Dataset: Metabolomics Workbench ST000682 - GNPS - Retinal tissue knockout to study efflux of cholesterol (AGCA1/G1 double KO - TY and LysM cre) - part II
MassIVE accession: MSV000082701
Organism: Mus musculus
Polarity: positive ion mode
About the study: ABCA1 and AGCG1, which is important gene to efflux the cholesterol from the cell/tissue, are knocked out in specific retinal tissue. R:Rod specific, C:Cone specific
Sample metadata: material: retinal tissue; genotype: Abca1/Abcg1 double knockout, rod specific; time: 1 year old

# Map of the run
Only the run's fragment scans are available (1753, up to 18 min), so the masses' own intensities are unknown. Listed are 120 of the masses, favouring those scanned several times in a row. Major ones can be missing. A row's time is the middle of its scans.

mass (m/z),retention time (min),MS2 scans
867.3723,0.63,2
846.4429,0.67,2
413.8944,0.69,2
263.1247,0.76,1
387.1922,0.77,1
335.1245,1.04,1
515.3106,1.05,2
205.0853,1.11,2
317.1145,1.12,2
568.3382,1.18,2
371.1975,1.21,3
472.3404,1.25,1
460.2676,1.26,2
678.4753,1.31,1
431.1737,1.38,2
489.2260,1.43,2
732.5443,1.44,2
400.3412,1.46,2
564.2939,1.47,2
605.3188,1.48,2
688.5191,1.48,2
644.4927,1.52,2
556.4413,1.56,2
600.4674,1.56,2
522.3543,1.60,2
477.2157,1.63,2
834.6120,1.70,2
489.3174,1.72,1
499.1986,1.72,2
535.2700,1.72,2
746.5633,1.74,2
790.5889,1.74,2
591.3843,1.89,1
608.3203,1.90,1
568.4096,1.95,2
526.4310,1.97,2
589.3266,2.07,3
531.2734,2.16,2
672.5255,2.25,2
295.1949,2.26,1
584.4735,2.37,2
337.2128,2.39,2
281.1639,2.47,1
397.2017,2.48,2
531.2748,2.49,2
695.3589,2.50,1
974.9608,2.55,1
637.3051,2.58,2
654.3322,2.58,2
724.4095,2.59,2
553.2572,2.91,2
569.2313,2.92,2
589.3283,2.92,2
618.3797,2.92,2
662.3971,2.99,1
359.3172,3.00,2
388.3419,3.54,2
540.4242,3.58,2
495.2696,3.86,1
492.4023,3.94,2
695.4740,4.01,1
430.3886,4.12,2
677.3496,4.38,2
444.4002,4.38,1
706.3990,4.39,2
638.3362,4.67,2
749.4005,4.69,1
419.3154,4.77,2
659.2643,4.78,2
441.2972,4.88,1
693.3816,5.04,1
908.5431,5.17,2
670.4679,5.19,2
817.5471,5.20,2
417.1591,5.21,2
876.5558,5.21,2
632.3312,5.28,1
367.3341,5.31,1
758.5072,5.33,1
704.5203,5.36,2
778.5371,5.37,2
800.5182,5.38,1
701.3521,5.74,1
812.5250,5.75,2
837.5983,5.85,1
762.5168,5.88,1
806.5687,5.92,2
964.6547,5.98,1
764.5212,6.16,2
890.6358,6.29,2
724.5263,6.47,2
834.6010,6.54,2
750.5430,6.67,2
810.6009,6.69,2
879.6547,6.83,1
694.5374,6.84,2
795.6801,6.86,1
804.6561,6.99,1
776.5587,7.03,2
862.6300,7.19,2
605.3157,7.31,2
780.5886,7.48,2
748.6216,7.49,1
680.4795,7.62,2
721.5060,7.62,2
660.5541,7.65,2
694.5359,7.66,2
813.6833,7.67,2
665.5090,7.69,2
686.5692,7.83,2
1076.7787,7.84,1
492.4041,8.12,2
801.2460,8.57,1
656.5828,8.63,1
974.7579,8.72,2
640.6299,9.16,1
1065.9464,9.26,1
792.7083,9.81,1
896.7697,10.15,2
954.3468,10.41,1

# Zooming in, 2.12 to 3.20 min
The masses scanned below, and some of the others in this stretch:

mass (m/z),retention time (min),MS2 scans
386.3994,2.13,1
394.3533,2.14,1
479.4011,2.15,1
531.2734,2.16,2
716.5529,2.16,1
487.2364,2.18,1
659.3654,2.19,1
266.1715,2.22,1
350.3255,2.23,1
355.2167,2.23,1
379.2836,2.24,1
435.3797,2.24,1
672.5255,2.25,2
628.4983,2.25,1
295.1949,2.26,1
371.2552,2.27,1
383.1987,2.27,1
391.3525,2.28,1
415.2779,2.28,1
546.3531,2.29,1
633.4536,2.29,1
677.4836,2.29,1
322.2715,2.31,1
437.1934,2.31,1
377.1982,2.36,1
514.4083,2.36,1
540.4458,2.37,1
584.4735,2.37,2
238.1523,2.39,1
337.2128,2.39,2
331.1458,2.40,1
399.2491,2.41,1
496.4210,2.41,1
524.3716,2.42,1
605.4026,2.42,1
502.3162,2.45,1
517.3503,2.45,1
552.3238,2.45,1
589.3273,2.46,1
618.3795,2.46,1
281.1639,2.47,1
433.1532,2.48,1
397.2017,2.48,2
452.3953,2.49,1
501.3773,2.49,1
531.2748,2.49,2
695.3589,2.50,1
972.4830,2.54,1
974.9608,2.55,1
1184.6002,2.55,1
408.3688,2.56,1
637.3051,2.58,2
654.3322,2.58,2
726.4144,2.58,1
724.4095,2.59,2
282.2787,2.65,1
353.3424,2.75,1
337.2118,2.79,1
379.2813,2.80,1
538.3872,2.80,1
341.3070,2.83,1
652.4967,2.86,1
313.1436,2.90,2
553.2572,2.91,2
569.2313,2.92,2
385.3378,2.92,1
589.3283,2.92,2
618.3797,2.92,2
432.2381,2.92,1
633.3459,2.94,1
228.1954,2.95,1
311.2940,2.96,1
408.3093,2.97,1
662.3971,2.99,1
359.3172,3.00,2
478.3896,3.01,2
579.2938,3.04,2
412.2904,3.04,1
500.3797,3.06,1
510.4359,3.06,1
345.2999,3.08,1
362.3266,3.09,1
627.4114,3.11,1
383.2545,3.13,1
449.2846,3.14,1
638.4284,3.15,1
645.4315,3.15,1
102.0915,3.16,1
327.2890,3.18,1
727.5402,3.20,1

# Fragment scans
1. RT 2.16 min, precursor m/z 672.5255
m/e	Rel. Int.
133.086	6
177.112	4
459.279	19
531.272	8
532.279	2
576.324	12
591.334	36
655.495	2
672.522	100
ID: Assigned ions: 459.279 C20H43O11+, 177.112 C8H17O4+, 133.086 C6H13O3+. Tentative composition C34H74NO11+.

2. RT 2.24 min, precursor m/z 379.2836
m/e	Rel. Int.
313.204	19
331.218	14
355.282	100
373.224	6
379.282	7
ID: Tentative composition C23H39O4+. A better scan would help confirm this.

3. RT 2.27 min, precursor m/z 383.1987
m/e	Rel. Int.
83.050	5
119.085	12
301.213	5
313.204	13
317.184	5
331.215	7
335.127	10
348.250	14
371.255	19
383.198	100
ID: By mass alone: 119.085 C9H11+. No confident formula. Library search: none.

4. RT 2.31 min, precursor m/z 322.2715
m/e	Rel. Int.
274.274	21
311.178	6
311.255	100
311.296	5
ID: Tentative composition C18H37NNaO2+. Another ion of the same compound would help confirm this. Some main peaks are unassigned, so the spectrum may be mixed.

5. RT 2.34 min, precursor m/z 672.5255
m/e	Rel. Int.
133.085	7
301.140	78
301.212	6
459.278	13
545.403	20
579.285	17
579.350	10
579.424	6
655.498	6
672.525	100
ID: Tentative composition C34H74NO11+. A better scan would help confirm this. Some main peaks are unassigned, so the spectrum may be mixed.

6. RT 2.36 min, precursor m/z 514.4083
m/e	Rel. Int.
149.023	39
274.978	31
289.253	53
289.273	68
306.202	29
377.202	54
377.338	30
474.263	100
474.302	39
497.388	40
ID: No confident formula. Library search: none.

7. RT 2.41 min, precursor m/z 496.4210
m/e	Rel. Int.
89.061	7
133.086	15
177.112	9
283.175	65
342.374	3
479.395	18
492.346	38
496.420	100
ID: Fragments: 479.395 C26H55O7+, 342.374 C22H48NO+, 283.175 C12H27O7+. Ion C26H58NO7+, likely [M+NH4]+ of C26H54O7; structure open. Class: Organooxygen compounds.

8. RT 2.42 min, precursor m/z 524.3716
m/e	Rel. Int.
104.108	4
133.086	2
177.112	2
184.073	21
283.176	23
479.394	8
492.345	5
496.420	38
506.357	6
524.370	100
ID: Assigned product ions: 506.357 C26H53NO6P+, 492.345 C25H51NO6P+, 184.073 C5H15NO4P+. Fragments are those of a lysophosphatidylcholine. Mass fits LPC 18:0, C26H54NO7P, as [M+H]+.

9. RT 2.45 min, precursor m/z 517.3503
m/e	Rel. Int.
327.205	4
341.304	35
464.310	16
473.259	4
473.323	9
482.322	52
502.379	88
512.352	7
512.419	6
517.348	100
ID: Appears at about the same time as scan 7, and together they fit one molecule, C26H54O7, as [M+NH4]+ there and [M+K]+ here. That would make the ion C26H54KO7+.

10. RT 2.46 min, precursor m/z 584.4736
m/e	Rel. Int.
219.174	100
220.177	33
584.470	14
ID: Ion C30H66NO9+, likely [M+NH4]+ of C30H62O9; structure open. A better scan would help confirm this.
Candidates for C30H62O9 [M+NH4]+, with the chance of each: CCCCCCCCCCCCCCOCCOCCOCCOCCOCCOCCOCCOCCO, p=0.31; CCCCCCCCCCCCC(C)OCCOCCOCCOCCOCCOCCOCCOCCO (in silico), p=0.03; not listed, p=0.66

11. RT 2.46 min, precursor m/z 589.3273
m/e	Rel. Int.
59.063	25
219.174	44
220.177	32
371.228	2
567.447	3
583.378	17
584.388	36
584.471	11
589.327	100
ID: Tentative composition C35H45N2O6+. Another ion of the same compound would help confirm this.

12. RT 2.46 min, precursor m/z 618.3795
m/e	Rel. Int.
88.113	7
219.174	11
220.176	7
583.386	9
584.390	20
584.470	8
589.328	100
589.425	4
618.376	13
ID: Precursor loses H2S to 584.390. By mass alone: 88.113 C5H14N+. No confident formula. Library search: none.

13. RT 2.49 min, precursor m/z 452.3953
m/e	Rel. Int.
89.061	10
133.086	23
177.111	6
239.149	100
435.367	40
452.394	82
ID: Fragment formulas: 435.367 C24H51O6+, 239.149 C10H23O6+. Ion C24H54NO6+, likely [M+NH4]+ of C24H50O6; structure open. Class: Organooxygen compounds.
Candidates for C24H50O6 [M+NH4]+, with the chance of each: CCCCCCCCCCCCCCOCCOCCOCCOCCOCCO, p=0.43; CCCCCCCCCCCCC(C)OCCOCCOCCOCCOCCO (in silico), p=0.05; not listed, p=0.52

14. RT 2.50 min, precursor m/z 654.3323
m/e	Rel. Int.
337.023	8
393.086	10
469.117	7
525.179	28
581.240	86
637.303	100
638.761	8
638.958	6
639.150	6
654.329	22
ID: Fragment formulas: 637.303 C33H51O8P2+, 581.240 C29H43O8P2+, 525.179 C25H35O8P2+, 393.086 C15H23O8P2+. Tentatively CC(C)(C)c1ccc(OP2(=O)OCC3(CO2)COP(=O)(Oc2ccc(C(C)(C)C)cc2C(C)(C)C)OC3)c(C(C)(C)C)c1 (C33H50O8P2, [M+NH4]+).
Candidates for C33H50O8P2 [M+NH4]+, with the chance of each: CC(C)(C)c1ccc(OP2(=O)OCC3(CO2)COP(=O)(Oc2ccc(C(C)(C)C)cc2C(C)(C)C)OC3)c(C(C)(C)C)c1, p=0.63; not listed, p=0.37

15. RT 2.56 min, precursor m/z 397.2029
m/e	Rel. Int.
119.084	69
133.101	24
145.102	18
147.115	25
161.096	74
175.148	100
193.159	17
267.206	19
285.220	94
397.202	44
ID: By mass alone: 145.102 C11H13+, 133.101 C10H13+. No confident formula. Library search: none.

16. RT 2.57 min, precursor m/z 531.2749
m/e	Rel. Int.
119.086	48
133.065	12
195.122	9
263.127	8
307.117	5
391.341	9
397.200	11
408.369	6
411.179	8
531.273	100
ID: By mass alone: 119.086 C9H11+. Tentative formulas, best first: C33H39O6+, score 0.39. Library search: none.

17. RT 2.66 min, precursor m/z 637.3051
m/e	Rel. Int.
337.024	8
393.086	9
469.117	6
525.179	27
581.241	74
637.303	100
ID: Comes out with scan 14, and together they fit one molecule, C33H50O8P2, as [M+NH4]+ there and [M+H]+ here. That would make the ion C33H51O8P2+.

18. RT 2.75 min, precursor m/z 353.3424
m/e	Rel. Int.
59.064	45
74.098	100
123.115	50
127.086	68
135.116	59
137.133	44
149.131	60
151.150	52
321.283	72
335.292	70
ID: By mass alone: 137.133 C10H17+. No confident formula. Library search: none.

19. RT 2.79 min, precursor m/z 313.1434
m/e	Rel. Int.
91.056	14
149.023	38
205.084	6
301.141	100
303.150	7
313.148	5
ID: Tentative composition C19H21O4+. A better scan would help confirm this.

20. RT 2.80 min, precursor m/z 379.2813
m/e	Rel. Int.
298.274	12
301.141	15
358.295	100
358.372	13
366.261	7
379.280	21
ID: Tentative composition C21H40NaO4+. Another ion of the same compound would help confirm this. Some main peaks are unassigned, so the spectrum may be mixed.

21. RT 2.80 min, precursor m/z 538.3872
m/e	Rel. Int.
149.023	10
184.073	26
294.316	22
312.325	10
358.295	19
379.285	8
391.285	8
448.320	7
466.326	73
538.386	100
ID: Peaks explained: 358.295 C20H40NO4+, 294.316 C20H40N+, 184.073 C5H15NO4P+. lysophosphatidylcholine; LPC 19:0; C27H56NO7P; [M+H]+. Branching and the place of the chain on the backbone are not determined.

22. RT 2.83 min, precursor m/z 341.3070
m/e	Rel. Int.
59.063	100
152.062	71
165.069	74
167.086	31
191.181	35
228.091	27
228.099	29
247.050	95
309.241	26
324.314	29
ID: No confident formula. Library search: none.

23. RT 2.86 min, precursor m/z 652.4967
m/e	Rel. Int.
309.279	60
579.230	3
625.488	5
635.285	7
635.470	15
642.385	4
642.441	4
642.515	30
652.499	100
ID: Fragments: 635.470 C34H67O10+, 625.488 C33H69O10+, 309.279 C20H37O2+. Ion C34H70NO10+, likely [M+NH4]+ of C34H66O10; structure open.
Candidates for C34H66O10 [M+NH4]+, with the chance of each: CCCCCCCCC=CCCCCCCCC(=O)OCCOCCOCCOCCOCCOCCOCCOCCO, p=0.46; not listed, p=0.54

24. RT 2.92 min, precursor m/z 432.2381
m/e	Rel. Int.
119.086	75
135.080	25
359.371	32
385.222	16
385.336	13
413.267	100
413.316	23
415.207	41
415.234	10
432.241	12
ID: By mass alone: 119.086 C9H11+. No confident formula. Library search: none.

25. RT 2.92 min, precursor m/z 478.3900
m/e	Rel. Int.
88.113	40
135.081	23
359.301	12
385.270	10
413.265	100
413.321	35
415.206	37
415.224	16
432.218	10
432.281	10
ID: Tentative composition C29H52NO4+. A better scan would help confirm this. Some main peaks are unassigned, so the spectrum may be mixed.

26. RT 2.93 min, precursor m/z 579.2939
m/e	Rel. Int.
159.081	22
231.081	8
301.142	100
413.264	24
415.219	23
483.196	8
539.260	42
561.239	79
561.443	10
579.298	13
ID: Tentative composition C32H44NaO8+. A better scan would help confirm this.

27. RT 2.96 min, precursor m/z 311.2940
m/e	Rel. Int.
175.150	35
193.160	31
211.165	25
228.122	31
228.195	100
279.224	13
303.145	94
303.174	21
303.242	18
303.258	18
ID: Tentative composition C20H39O2+. Some main peaks are unassigned, so the spectrum may be mixed.

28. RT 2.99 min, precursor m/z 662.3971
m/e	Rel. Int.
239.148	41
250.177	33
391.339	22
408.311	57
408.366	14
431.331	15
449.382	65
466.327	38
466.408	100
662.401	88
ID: No confident formula. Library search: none.

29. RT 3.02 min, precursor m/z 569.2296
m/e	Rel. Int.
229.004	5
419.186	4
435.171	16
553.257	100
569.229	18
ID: Tentative composition C33H38KO6+. Another ion of the same compound would help confirm this. Some main peaks are unassigned, so the spectrum may be mixed.

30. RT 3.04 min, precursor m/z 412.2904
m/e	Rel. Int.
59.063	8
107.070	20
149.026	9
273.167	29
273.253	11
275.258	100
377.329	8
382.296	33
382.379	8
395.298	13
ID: Tentative composition C19H42NO8+. This spectrum alone may not be enough to confirm it.

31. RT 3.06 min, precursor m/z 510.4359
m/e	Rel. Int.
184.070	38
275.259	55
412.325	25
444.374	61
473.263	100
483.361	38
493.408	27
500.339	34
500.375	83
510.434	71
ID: Precursor loses NH3 to 493.408. No confident formula. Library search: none.

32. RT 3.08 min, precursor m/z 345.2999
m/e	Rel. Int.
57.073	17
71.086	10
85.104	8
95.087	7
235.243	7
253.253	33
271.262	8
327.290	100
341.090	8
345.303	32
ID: Precursor loses H2O to 327.290. Tentatively the lipid MG 17:0 (C20H40O4, [M+H]+). A better scan would help confirm this.

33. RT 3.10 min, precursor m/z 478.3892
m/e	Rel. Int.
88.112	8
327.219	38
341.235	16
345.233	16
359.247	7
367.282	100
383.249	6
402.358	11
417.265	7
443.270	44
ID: Tentative composition C29H52NO4+. A better scan would help confirm this. Some main peaks are unassigned, so the spectrum may be mixed.

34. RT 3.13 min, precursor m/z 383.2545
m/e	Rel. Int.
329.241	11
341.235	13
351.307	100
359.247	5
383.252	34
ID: Comes out with scan 32, and together they fit one molecule, C20H40O4, as [M+H]+ there and [M+K]+ here. The ion is then C20H40KO4+.

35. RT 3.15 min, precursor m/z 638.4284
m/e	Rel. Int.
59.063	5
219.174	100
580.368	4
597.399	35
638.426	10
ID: Tentative formulas, best first: C35H60NO9+, score 0.14. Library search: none.

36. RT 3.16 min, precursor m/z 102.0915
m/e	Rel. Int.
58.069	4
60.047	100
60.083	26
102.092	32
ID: Tentative composition C5H12NO+. Some main peaks are unassigned, so the spectrum may be mixed.

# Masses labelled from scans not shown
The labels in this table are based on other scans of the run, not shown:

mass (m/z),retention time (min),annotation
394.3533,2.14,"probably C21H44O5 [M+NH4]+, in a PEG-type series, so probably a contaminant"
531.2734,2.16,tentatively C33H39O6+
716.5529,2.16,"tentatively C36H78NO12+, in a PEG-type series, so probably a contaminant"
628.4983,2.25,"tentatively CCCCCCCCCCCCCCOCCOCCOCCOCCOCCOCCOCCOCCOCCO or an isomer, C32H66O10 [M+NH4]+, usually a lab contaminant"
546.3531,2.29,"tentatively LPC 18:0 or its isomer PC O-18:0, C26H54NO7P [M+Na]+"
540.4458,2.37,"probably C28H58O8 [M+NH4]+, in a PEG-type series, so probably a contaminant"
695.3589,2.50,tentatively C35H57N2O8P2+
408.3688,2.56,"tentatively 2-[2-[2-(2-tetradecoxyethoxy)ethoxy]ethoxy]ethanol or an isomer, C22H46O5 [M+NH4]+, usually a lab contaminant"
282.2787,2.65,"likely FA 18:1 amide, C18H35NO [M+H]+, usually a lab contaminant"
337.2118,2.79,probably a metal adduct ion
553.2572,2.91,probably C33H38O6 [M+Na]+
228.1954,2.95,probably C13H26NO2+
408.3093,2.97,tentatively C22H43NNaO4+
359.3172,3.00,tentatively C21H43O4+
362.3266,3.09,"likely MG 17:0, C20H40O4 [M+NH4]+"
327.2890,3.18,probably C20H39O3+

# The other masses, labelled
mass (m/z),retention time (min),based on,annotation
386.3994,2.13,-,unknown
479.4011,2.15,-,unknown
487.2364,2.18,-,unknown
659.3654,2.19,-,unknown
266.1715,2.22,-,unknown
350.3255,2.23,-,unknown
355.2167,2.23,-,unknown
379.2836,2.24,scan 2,tentatively C23H39O4+
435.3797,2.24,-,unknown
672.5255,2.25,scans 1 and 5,"tentatively C34H74NO11+, in a PEG-type series, so probably a contaminant"
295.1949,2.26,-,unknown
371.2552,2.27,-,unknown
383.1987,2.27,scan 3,unknown
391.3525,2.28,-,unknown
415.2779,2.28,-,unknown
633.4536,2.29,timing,"probably [M+Na]+ of the molecule that gives 628.4983 (tentatively CCCCCCCCCCCCCCOCCOCCOCCOCCOCCOCCOCCOCCOCCO or an isomer), usually a lab contaminant"
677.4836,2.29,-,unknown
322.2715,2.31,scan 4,tentatively C18H37NNaO2+ (the spectrum may be mixed)
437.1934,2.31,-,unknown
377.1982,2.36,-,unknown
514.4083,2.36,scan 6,unknown
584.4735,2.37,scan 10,"probably C30H62O9 [M+NH4]+, in a PEG-type series, so probably a contaminant"
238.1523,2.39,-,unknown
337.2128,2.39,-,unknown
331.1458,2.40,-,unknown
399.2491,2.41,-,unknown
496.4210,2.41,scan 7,"probably C26H54O7 [M+NH4]+, in a PEG-type series, so probably a contaminant"
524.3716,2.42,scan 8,"LPC 18:0, C26H54NO7P [M+H]+"
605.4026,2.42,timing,"probably [M+K]+ of the molecule that gives 584.4735 (C30H62O9), in a PEG-type series, so probably a contaminant"
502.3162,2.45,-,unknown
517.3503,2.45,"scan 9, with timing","probably [M+K]+ of the molecule that gives 496.4210 (C26H54O7), in a PEG-type series, so probably a contaminant"
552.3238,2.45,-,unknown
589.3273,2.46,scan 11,tentatively C35H45N2O6+
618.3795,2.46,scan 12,unknown
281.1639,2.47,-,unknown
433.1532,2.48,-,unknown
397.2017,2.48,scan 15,unknown
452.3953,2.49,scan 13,"probably C24H50O6 [M+NH4]+, in a PEG-type series, so probably a contaminant"
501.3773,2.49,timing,"probably [M+Na]+ of the molecule that gives 496.4210 (C26H54O7), in a PEG-type series, so probably a contaminant"
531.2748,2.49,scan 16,unknown
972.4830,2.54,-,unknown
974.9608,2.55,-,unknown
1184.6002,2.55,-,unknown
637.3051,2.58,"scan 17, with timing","probably [M+H]+ of the molecule that gives 654.3322 (C33H50O8P2), usually a lab contaminant"
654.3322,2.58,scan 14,"tentatively CC(C)(C)c1ccc(OP2(=O)OCC3(CO2)COP(=O)(Oc2ccc(C(C)(C)C)cc2C(C)(C)C)OC3)c(C(C)(C)C)c1, C33H50O8P2 [M+NH4]+, usually a lab contaminant"
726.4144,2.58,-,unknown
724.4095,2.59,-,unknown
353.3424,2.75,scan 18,unknown
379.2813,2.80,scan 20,tentatively C21H40NaO4+ (the spectrum may be mixed)
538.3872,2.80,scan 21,"LPC 19:0, C27H56NO7P [M+H]+"
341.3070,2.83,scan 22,unknown
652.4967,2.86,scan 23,probably C34H66O10 [M+NH4]+
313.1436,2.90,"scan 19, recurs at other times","tentatively C19H21O4+ (perhaps background, or a peak's tail)"
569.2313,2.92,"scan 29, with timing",probably [M+K]+ of the molecule that gives 553.2572 (C33H38O6)
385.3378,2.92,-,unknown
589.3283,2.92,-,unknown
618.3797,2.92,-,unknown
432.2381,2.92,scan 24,unknown
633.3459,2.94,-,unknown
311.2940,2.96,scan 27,tentatively C20H39O2+ (the spectrum may be mixed)
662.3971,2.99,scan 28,unknown
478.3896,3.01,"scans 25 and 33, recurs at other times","tentatively C29H52NO4+ (the spectrum may be mixed) (perhaps background, or a peak's tail)"
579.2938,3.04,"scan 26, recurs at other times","tentatively C32H44NaO8+ (perhaps background, or a peak's tail)"
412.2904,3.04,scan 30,tentatively C19H42NO8+
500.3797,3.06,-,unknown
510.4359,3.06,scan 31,unknown
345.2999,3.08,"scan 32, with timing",probably [M+H]+ of the molecule that gives 362.3266 (likely MG 17:0)
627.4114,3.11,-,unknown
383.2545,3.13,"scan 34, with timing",probably [M+K]+ of the molecule that gives 362.3266 (likely MG 17:0)
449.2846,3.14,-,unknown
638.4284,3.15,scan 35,unknown
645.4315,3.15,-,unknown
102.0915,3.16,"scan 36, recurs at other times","tentatively C5H12NO+ (the spectrum may be mixed) (perhaps background, or a peak's tail)"
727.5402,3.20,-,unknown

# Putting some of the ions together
- At 2.25 min, 2 masses probably come from one molecule, tentatively CCCCCCCCCCCCCCOCCOCCOCCOCCOCCOCCOCCOCCOCCO or an isomer (C32H66O10), usually a lab contaminant: 628.4983 [M+NH4]+ and 633.4536 [M+Na]+.
- At 2.37 min, 2 masses probably come from one molecule, C30H62O9, in a PEG-type series, so probably a contaminant: 584.4735 [M+NH4]+ and 605.4026 [M+K]+.
- At 2.41 min, 3 masses probably come from one molecule, C26H54O7, in a PEG-type series, so probably a contaminant: 496.4210 [M+NH4]+, 501.3773 [M+Na]+ and 517.3503 [M+K]+.
- At 2.58 min, 2 masses probably come from one molecule, tentatively CC(C)(C)c1ccc(OP2(=O)OCC3(CO2)COP(=O)(Oc2ccc(C(C)(C)C)cc2C(C)(C)C)OC3)c(C(C)(C)C)c1 (C33H50O8P2), usually a lab contaminant: 654.3322 [M+NH4]+ and 637.3051 [M+H]+.
- At 2.91 min, 2 masses probably come from one molecule, C33H38O6: 553.2572 [M+Na]+ and 569.2313 [M+K]+.
- At 3.09 min, 3 masses probably come from one molecule, likely MG 17:0 (C20H40O4): 362.3266 [M+NH4]+, 345.2999 [M+H]+ and 383.2545 [M+K]+.